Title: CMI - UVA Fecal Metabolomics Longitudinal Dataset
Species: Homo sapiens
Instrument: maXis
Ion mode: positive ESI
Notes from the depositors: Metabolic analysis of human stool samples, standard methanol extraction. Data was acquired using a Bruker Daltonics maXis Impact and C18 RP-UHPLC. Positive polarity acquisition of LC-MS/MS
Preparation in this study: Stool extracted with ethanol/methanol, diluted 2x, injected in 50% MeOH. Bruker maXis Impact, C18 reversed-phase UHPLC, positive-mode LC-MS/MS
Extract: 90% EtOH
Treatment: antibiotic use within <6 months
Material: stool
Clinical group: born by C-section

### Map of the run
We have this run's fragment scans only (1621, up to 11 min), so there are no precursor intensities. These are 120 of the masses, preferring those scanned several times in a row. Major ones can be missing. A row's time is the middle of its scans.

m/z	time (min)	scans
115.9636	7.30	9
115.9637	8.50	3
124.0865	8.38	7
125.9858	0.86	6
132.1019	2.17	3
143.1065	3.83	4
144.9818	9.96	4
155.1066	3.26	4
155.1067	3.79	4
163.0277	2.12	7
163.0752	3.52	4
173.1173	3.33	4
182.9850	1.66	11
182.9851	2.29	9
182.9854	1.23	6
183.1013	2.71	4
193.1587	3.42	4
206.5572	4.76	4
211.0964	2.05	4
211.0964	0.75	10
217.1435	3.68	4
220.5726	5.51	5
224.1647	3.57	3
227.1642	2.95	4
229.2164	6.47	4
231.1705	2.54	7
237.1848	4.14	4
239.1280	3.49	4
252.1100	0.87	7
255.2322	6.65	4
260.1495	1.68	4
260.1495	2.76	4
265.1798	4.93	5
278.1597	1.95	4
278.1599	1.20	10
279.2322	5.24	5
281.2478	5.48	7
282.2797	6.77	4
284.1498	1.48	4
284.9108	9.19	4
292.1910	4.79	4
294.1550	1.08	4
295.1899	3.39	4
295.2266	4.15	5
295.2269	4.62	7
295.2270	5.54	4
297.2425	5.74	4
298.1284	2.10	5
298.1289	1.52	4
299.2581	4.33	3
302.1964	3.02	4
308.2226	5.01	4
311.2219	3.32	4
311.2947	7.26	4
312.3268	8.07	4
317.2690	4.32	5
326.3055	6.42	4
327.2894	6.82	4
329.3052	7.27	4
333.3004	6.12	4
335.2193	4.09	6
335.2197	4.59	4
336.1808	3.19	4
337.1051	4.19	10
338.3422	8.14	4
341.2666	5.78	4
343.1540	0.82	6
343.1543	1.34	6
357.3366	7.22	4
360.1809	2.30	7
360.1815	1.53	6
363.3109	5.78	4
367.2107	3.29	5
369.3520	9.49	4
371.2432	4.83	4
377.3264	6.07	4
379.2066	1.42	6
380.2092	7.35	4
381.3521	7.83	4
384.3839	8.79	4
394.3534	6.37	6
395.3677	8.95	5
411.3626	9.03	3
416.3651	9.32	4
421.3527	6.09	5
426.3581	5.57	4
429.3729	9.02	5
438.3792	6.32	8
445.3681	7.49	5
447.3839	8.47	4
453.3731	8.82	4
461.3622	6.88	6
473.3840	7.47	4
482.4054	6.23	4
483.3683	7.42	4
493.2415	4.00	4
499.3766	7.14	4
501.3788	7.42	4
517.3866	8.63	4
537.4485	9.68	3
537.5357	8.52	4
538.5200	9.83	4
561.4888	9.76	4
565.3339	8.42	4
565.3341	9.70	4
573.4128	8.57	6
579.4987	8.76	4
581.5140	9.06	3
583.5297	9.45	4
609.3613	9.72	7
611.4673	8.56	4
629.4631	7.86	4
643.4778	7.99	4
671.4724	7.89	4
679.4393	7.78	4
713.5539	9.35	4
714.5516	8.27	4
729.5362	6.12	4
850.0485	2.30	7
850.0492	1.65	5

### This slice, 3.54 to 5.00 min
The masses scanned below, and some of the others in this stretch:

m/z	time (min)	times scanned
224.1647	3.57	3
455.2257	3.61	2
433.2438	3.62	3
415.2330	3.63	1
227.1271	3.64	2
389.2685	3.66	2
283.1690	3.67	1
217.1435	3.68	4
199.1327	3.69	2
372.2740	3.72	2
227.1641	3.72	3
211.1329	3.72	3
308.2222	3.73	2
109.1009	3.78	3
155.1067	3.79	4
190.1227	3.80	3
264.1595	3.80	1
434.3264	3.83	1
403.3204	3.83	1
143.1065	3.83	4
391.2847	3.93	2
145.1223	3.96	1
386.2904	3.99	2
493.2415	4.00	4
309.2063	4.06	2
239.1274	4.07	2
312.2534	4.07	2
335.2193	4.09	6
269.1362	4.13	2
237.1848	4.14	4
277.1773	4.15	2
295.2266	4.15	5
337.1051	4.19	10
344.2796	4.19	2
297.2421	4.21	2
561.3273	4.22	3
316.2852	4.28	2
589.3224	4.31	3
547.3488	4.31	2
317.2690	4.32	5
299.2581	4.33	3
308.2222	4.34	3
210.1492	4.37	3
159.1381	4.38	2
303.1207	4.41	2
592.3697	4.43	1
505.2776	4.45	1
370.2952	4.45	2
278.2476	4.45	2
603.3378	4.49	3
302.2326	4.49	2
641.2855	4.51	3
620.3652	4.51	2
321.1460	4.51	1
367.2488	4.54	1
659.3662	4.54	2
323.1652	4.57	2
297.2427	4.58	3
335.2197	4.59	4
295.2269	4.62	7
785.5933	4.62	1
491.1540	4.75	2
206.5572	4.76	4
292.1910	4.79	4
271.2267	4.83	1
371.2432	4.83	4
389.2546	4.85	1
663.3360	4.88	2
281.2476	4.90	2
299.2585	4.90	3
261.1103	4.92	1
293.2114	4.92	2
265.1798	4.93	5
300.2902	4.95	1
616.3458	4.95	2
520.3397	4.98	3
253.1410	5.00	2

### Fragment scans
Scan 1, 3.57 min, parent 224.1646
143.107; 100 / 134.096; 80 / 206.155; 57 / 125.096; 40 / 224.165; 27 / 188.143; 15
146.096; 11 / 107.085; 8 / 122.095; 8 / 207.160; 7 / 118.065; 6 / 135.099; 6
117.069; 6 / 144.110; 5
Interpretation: Ion C13H22NO2+, likely [M+H]+ of C13H21NO2; structure open. Confidence 0.96.
Peak formulas, by exact mass: 107.085 = C8H11+ | 117.069 = C9H9+ | 118.065 = C8H8N+ | 122.095 = C8H12N+ | 125.096 = C8H13O+ | 134.096 = C9H12N+ | 143.107 = C8H15O2+ | 146.096 = C10H12N+ | 188.143 = C13H18N+ | 224.165 = precursor

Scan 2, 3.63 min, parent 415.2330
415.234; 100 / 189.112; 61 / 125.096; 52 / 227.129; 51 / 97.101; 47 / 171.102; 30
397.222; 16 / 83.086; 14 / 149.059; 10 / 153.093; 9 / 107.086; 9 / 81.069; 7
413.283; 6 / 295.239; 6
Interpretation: The ion is C21H35O8+. Confidence 0.94.
Peak formulas, by exact mass: 81.069 = C6H9+ | 83.086 = C6H11+ | 97.101 = C7H13+ | 125.096 = C8H13O+ | 149.059 = C9H9O2+ | 171.102 = C9H15O3+ | 189.112 = C9H17O4+ | 397.222 = C21H33O7+ | 415.234 = precursor

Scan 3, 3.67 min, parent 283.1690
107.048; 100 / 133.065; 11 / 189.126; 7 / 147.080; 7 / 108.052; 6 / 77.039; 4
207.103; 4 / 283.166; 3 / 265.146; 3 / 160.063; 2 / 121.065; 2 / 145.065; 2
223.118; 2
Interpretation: The ion is C19H23O2+. Confidence 1.00.
Peak formulas, by exact mass: 77.039 = C6H5+ | 107.048 = C7H7O+ | 133.065 = C9H9O+ | 147.080 = C10H11O+ | 283.166 = precursor
Chance of each structure for C19H24O3 [M+H-H2O]+: Centrolobol, Oc1ccc(CCCCC(O)CCc2ccc(O)cc2)cc1 (10%) | none of these (90%)

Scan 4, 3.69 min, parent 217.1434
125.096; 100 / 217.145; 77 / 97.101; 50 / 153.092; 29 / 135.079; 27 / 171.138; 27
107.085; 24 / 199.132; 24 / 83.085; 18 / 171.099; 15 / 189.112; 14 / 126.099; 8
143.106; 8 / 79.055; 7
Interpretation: Level 3: related to the [M+H]+ ion of Azelaic acid, O=C(O)CCCCCCCC(=O)O, with +C2H4 (+28.0313 Da). Likely C11H20O4, observed as [M+H]+. The scaffold is a hypothesis.
Peak formulas, by exact mass: 79.055 = C6H7+ | 83.085 = C6H11+ | 97.101 = C7H13+ | 107.085 = C8H11+ | 125.096 = C8H13O+ | 135.079 = C9H11O+ | 143.106 = C8H15O2+ | 153.092 = C9H13O2+ | 171.138 = C10H19O2+ | 189.112 = C9H17O4+ | 199.132 = C11H19O3+ | 217.145 = precursor

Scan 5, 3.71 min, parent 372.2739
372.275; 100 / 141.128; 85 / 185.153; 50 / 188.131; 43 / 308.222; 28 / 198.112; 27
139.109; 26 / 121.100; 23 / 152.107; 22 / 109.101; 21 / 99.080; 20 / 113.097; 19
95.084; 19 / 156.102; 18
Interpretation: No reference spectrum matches. No confident formula. Fragments with one fitting formula: 156.102 C8H14NO2+, 141.128 C9H17O+, 121.100 C9H13+, 109.101 C8H13+, 99.080 C6H11O+.

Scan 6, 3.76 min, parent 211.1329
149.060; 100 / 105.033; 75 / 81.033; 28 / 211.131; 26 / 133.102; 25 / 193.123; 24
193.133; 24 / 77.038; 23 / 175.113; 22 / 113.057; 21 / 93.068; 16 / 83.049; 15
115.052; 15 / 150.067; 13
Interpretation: Ion C12H19O3+, likely [M+H]+ of C12H18O3; structure open. Confidence 0.80.
Peak formulas, by exact mass: 77.038 = C6H5+ | 81.033 = C5H5O+ | 83.049 = C5H7O+ | 105.033 = C7H5O+ | 133.102 = C10H13+ | 149.060 = C9H9O2+ | 150.067 = C9H10O2+• | 193.123 = C12H17O2+ | 211.131 = precursor
Chance of each structure for C12H18O3 [M+H]+: Jasmonic acid, CCC=CCC1C(=O)CCC1CC(=O)O (10%) | Polisin B, CC1=CCC(C2(C)CCC(=O)O2)CC1O (6%) | none of these (84%)

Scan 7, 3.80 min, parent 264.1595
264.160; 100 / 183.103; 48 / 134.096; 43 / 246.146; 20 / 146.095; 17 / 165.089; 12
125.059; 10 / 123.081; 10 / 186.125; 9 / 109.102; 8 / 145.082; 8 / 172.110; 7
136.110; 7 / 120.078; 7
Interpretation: Ion C15H22NO3+, likely [M+H]+ of C15H21NO3; structure open. Confidence 0.82.
Peak formulas, by exact mass: 123.081 = C8H11O+ | 125.059 = C7H9O2+ | 134.096 = C9H12N+ | 146.095 = C10H12N+ | 183.103 = C13H13N+• | 264.160 = precursor

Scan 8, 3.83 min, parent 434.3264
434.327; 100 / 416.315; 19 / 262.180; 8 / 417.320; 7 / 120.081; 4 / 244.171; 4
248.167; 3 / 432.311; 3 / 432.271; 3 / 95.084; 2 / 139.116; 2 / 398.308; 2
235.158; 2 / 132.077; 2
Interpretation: The ion is C26H44NO4+. Confidence 0.99.
Peak formulas, by exact mass: 120.081 = C8H10N+ | 262.180 = C16H24NO2+ | 416.315 = C26H42NO3+ | 434.327 = precursor

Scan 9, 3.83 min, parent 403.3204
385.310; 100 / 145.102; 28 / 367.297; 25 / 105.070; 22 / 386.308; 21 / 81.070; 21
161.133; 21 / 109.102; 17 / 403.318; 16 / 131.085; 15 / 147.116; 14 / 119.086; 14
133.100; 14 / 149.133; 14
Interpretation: The ion is C26H43O3+. Confidence 1.00.
Peak formulas, by exact mass: 81.070 = C6H9+ | 105.070 = C8H9+ | 119.086 = C9H11+ | 131.085 = C10H11+ | 133.100 = C10H13+ | 145.102 = C11H13+ | 147.116 = C11H15+ | 149.133 = C11H17+ | 161.133 = C12H17+ | 385.310 = C26H41O2+ | 403.318 = precursor

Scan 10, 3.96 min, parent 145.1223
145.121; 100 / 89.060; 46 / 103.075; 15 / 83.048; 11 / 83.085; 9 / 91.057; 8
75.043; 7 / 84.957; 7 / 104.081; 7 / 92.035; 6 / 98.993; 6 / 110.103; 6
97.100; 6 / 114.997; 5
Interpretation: Ion C8H17O2+, likely [M+H]+ of C8H16O2; structure open. Confidence 0.94.
Peak formulas, by exact mass: 83.048 = C5H7O+ | 83.085 = C6H11+ | 97.100 = C7H13+ | 103.075 = C5H11O2+ | 145.121 = precursor
Chance of each structure for C8H16O2 [M+H]+: octanoate, CCCCCCCC(=O)O (36%) | Methyl heptanoate, CCCCCCC(=O)OC (6%) | none of these (58%)

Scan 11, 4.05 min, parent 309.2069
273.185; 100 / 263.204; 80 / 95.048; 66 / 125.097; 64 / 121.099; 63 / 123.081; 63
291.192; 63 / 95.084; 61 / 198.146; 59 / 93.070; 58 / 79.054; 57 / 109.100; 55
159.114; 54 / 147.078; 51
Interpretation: The ion is C18H29O4+. A better scan would help confirm this.

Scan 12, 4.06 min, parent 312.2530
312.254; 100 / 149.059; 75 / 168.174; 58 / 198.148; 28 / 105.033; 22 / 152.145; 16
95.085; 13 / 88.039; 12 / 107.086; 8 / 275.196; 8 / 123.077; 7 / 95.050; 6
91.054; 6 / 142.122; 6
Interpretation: Ion formula probably C18H34NO3+. Confidence 0.68.
Peak formulas, by exact mass: 88.039 = C3H6NO2+ | 91.054 = C7H7+ | 95.050 = C6H7O+ | 95.085 = C7H11+ | 105.033 = C7H5O+ | 142.122 = C8H16NO+ | 149.059 = C9H9O2+ | 168.174 = C11H22N+ | 198.148 = C11H20NO2+ | 312.254 = precursor

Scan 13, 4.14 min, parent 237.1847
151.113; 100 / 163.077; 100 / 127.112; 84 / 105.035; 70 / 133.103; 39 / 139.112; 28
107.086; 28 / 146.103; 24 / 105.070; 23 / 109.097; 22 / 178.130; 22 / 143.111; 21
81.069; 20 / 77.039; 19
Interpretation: Ion formula probably C15H25O2+.

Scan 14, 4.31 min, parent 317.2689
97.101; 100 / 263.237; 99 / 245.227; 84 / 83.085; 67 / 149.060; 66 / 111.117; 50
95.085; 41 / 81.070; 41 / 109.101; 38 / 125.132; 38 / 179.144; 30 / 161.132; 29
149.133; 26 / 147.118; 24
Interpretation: Ion C18H37O4+, likely [M+H]+ of C18H36O4; structure open. Confidence 0.97. Class: Fatty Acyls.
Peak formulas, by exact mass: 81.070 = C6H9+ | 83.085 = C6H11+ | 95.085 = C7H11+ | 97.101 = C7H13+ | 109.101 = C8H13+ | 111.117 = C8H15+ | 125.132 = C9H17+ | 149.133 = C11H17+ | 161.132 = C12H17+ | 263.237 = C18H31O+

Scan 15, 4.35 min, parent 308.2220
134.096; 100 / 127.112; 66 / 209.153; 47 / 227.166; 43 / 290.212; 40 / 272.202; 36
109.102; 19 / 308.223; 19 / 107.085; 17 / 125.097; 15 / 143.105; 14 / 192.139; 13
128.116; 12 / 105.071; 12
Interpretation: The ion is C18H30NO3+. Confidence 0.99.
Peak formulas, by exact mass: 107.085 = C8H11+ | 109.102 = C8H13+ | 127.112 = C8H15O+ | 134.096 = C9H12N+ | 209.153 = C13H21O2+ | 227.166 = C16H21N+• | 308.223 = precursor

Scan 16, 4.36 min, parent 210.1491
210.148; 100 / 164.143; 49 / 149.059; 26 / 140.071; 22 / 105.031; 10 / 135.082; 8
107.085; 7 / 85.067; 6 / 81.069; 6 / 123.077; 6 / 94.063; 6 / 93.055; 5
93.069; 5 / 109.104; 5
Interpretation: The ion is C12H20NO2+. Confidence 0.99. Class: Carboxylic acids and derivatives.
Peak formulas, by exact mass: 93.069 = C7H9+ | 107.085 = C8H11+ | 140.071 = C7H10NO2+ | 164.143 = C11H18N+ | 210.148 = precursor
Chance of each structure for C12H19NO2 [M+H]+: 2-(1-adamantyl)-2-aminoacetic acid, NC(C(=O)O)C12CC3CC(CC(C3)C1)C2 (14%) | none of these (86%)

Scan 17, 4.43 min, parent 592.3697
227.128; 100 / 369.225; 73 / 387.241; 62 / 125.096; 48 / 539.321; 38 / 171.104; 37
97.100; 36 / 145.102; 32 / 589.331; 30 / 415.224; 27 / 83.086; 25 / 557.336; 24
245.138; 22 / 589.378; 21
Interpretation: Ion formula probably C29H54NO11+. Confidence 0.57.
Peak formulas, by exact mass: 83.086 = C6H11+ | 97.100 = C7H13+ | 125.096 = C8H13O+ | 145.102 = C11H13+ | 171.104 = C12H13N+• | 227.128 = C12H19O4+ | 245.138 = C12H21O5+ | 369.225 = C20H33O6+ | 539.321 = C29H47O9+

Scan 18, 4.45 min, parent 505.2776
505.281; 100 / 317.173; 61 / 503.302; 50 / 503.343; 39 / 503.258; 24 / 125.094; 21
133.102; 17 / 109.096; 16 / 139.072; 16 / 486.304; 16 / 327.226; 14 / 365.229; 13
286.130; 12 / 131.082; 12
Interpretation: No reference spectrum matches. No confident formula.

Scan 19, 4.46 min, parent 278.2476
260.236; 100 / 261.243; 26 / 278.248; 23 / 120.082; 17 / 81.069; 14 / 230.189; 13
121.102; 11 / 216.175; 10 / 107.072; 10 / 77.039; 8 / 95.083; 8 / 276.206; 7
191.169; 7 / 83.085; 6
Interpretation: Ion formula probably C18H32NO+.

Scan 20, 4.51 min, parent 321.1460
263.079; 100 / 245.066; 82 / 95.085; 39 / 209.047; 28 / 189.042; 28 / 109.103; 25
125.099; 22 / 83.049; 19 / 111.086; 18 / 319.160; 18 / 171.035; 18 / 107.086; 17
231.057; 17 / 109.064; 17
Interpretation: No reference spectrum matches. No confident formula. Fragments with one fitting formula: 83.049 C5H7O+.

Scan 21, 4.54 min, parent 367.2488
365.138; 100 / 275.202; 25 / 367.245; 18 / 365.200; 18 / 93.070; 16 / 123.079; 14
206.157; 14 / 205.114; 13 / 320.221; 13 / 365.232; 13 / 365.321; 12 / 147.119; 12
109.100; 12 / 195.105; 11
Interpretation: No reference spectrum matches. No confident formula.

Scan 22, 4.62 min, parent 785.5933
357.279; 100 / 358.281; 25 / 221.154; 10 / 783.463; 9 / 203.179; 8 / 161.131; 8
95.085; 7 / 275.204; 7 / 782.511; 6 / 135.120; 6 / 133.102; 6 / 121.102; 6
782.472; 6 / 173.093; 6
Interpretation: The ion is C48H81O8+. Confidence 0.99. Class: Steroids and steroid derivatives.
Peak formulas, by exact mass: 95.085 = C7H11+ | 121.102 = C9H13+ | 133.102 = C10H13+ | 203.179 = C15H23+ | 357.279 = C24H37O2+

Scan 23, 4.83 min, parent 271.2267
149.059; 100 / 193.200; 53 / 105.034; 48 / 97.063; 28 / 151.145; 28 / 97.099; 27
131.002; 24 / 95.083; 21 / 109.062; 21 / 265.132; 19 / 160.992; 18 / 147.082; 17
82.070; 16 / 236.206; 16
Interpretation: Ion formula probably C16H31O3+. Much of the strong signal is not assigned to this ion.

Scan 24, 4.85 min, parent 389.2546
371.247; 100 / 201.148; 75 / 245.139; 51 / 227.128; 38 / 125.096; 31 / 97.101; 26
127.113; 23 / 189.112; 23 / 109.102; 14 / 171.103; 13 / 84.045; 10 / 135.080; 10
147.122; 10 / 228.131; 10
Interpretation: Ion formula probably C20H37O7+. Another ion of the same compound would help confirm this. Confidence 0.54.
Peak formulas, by exact mass: 97.101 = C7H13+ | 125.096 = C8H13O+ | 135.080 = C9H11O+ | 189.112 = C9H17O4+ | 201.148 = C11H21O3+ | 227.128 = C12H19O4+ | 245.139 = C12H21O5+

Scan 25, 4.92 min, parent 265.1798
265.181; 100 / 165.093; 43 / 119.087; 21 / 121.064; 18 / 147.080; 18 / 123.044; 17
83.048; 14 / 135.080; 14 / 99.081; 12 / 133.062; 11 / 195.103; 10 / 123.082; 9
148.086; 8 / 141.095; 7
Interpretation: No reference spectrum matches. No confident formula. Fragments with one fitting formula: 123.044 C7H7O2+.

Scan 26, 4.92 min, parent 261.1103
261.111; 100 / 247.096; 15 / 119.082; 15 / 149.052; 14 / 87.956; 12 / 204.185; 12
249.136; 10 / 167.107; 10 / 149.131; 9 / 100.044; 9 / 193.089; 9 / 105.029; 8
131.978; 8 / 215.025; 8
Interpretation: The ion is C13H18NaO4+. Another ion of the same compound would help confirm this.

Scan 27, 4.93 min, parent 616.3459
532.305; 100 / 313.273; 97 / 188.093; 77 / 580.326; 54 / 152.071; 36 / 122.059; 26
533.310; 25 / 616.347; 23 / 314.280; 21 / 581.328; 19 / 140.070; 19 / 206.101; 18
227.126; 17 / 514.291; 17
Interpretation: Ion C27H55NO12P+, likely [M+H]+ of C27H54NO12P; structure open.

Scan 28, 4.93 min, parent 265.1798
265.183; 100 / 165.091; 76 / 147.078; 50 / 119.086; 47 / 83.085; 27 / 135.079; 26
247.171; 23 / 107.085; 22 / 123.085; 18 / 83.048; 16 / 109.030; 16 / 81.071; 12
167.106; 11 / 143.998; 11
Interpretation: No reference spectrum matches. No confident formula. Fragments with one fitting formula: 107.085 C8H11+.

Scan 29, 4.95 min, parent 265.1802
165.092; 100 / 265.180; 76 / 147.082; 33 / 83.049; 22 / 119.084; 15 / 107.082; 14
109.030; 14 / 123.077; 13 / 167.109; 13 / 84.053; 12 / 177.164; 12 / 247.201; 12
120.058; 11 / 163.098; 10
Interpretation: Ion formula probably C16H25O3+.

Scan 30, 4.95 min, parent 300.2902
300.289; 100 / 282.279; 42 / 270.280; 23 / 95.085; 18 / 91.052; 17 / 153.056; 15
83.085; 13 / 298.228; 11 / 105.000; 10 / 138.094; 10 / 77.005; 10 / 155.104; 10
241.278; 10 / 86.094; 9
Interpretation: The ion is C18H38NO2+.

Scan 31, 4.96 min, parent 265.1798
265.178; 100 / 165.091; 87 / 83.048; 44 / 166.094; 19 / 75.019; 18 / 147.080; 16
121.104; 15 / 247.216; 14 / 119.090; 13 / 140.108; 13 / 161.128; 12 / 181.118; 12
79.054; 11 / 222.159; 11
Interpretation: The ion is C16H25O3+.

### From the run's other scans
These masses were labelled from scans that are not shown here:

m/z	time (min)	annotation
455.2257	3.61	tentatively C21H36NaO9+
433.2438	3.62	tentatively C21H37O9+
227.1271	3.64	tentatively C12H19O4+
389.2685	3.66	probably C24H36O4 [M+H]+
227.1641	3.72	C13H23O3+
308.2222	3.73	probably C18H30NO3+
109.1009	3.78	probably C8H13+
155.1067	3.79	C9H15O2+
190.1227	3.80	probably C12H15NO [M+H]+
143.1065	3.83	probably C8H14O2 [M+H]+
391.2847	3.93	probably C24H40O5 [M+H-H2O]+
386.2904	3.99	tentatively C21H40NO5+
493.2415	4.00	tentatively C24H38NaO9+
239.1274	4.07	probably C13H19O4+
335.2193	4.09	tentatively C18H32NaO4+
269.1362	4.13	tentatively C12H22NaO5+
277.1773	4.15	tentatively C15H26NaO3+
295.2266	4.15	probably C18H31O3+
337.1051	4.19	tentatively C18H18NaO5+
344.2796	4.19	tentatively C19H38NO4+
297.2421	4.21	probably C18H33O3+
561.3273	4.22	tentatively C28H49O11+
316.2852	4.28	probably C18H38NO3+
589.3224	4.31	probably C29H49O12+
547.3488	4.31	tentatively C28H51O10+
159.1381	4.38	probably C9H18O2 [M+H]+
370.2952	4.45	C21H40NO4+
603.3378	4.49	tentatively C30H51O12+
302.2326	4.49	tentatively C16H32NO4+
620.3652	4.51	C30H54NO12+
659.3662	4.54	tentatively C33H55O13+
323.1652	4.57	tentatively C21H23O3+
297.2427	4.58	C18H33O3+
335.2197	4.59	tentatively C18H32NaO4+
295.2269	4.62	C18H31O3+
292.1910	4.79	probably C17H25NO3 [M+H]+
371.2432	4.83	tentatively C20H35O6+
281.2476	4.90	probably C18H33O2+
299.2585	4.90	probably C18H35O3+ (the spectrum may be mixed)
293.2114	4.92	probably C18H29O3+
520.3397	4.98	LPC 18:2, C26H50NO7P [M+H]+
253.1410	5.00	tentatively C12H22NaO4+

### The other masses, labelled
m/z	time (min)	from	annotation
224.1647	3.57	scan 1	probably C13H21NO2 [M+H]+
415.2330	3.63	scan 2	C21H35O8+
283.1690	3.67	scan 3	C19H23O2+
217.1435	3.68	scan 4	probably C11H20O4 [M+H]+
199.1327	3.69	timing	probably [M+H-H2O]+ of the molecule that gives 217.1435 (C11H20O4)
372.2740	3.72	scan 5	not assigned
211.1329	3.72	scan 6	probably C12H18O3 [M+H]+
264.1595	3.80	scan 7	probably C15H21NO3 [M+H]+
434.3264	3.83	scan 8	C26H44NO4+
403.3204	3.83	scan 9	C26H43O3+
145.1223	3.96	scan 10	probably C8H16O2 [M+H]+
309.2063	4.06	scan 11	probably C18H29O4+
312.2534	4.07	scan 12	tentatively C18H34NO3+
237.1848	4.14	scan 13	tentatively C15H25O2+
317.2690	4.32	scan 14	probably C18H36O4 [M+H]+
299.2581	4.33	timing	probably [M+H-H2O]+ of the molecule that gives 317.2690 (C18H36O4)
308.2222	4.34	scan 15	C18H30NO3+
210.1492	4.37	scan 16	C12H20NO2+
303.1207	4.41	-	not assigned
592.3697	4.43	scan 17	tentatively C29H54NO11+
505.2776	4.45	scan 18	not assigned
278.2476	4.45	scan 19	tentatively C18H32NO+
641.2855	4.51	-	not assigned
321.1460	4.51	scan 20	not assigned
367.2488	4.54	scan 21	not assigned
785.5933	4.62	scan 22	C48H81O8+
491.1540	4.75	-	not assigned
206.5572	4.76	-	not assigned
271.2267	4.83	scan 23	tentatively C16H31O3+ (the spectrum may be mixed)
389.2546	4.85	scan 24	tentatively C20H37O7+
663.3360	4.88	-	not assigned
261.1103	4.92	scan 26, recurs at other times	probably C13H18NaO4+ (perhaps background, or a peak's tail)
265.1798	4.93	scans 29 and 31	tentatively C16H25O3+
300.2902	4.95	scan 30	probably C18H38NO2+
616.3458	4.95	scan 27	probably C27H54NO12P [M+H]+

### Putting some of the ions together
- At 3.68 min, 2 masses probably come from one molecule, C11H20O4: 217.1435 [M+H]+ and 199.1327 [M+H-H2O]+.
- At 4.32 min, 2 masses probably come from one molecule, C18H36O4: 317.2690 [M+H]+ and 299.2581 [M+H-H2O]+.